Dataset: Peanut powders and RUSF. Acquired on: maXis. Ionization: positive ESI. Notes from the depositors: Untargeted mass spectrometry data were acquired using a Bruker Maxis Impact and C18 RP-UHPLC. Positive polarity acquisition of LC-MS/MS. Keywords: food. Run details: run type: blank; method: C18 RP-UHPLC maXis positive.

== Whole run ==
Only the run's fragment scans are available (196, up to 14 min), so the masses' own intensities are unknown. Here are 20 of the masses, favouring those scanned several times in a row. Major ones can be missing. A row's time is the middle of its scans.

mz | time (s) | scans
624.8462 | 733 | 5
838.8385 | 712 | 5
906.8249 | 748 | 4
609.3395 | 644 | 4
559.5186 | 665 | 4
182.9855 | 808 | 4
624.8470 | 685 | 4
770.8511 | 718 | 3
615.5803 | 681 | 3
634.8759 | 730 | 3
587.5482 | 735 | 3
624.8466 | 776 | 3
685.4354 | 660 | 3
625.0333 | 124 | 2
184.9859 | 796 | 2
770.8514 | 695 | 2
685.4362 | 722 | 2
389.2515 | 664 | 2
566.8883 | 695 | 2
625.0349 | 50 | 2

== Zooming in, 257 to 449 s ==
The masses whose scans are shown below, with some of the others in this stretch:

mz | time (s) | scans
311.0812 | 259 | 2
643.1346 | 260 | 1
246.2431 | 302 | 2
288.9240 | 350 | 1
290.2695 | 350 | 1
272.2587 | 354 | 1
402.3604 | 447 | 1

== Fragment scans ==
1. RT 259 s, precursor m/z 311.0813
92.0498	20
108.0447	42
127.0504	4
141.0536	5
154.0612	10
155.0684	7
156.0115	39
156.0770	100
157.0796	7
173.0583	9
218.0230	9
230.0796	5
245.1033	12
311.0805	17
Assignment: Fragment formulas: 156.0770 C6H10N3O2+, 156.0115 C6H6NO2S+, 108.0447 C6H6NO+, 92.0498 C6H6N+. Likely Sulfadimethoxine, COc1cc(NS(=O)(=O)c2ccc(N)cc2)nc(OC)n1 (C12H14N4O4S, [M+H]+).
Chance of each structure for C12H14N4O4S [M+H]+: 79% Sulfadimethoxine, COc1cc(NS(=O)(=O)c2ccc(N)cc2)nc(OC)n1; 9% sulphamoprine, COc1cc(OC)nc(NS(=O)(=O)c2ccc(N)cc2)n1; 5% Sulfadoxine, COc1ncnc(NS(=O)(=O)c2ccc(N)cc2)c1OC; 7% other

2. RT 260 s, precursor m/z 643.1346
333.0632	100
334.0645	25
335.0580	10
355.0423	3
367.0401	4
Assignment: Appears at about the same time as scan 1, and together they fit one molecule, C12H14N4O4S, as [M+H]+ there and [2M+Na]+ here. So this ion is probably C24H28N8NaO8S2+.

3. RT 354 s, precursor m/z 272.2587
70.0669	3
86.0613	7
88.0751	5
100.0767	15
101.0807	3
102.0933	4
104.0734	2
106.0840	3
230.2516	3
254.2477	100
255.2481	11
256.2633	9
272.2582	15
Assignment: Assigned product ions: 254.2477 C16H32NO+, 100.0767 C5H10NO+, 88.0751 C4H10NO+. C16H34NO2+; most likely C16H33NO2 as [M+H]+. No structure assigned.
Chance of each structure for C16H33NO2 [M+H]+: 11% CCCCCCCCCCCCN1CCOC(O)C1 (in silico); 89% other

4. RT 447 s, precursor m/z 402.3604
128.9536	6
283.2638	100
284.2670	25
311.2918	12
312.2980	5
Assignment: Tentatively 2-hexadecanoyloxyethyl-bis(2-hydroxyethyl)-methylazanium, CCCCCCCCCCCCCCCC(=O)OCC[N+](C)(CCO)CCO or a related isomer (C23H48NO4, [M]+). This scan alone may not settle the call.

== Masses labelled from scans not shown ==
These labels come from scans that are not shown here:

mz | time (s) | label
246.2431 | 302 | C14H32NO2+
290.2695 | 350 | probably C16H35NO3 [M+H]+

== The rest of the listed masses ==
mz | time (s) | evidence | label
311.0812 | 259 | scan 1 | likely Sulfadimethoxine, C12H14N4O4S [M+H]+, often an added standard
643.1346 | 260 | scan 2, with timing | probably [2M+Na]+ of the molecule that gives 311.0812 (likely Sulfadimethoxine), often an added standard
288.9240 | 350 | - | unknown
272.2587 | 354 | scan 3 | probably C16H33NO2 [M+H]+
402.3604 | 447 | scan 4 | tentatively 2-hexadecanoyloxyethyl-bis(2-hydroxyethyl)-methylazanium or an isomer, C23H48NO4 [M]+, usually a lab contaminant

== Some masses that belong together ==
- At 259 s, 2 masses probably come from one molecule, likely Sulfadimethoxine (C12H14N4O4S), often an added standard: 311.0812 [M+H]+ and 643.1346 [2M+Na]+.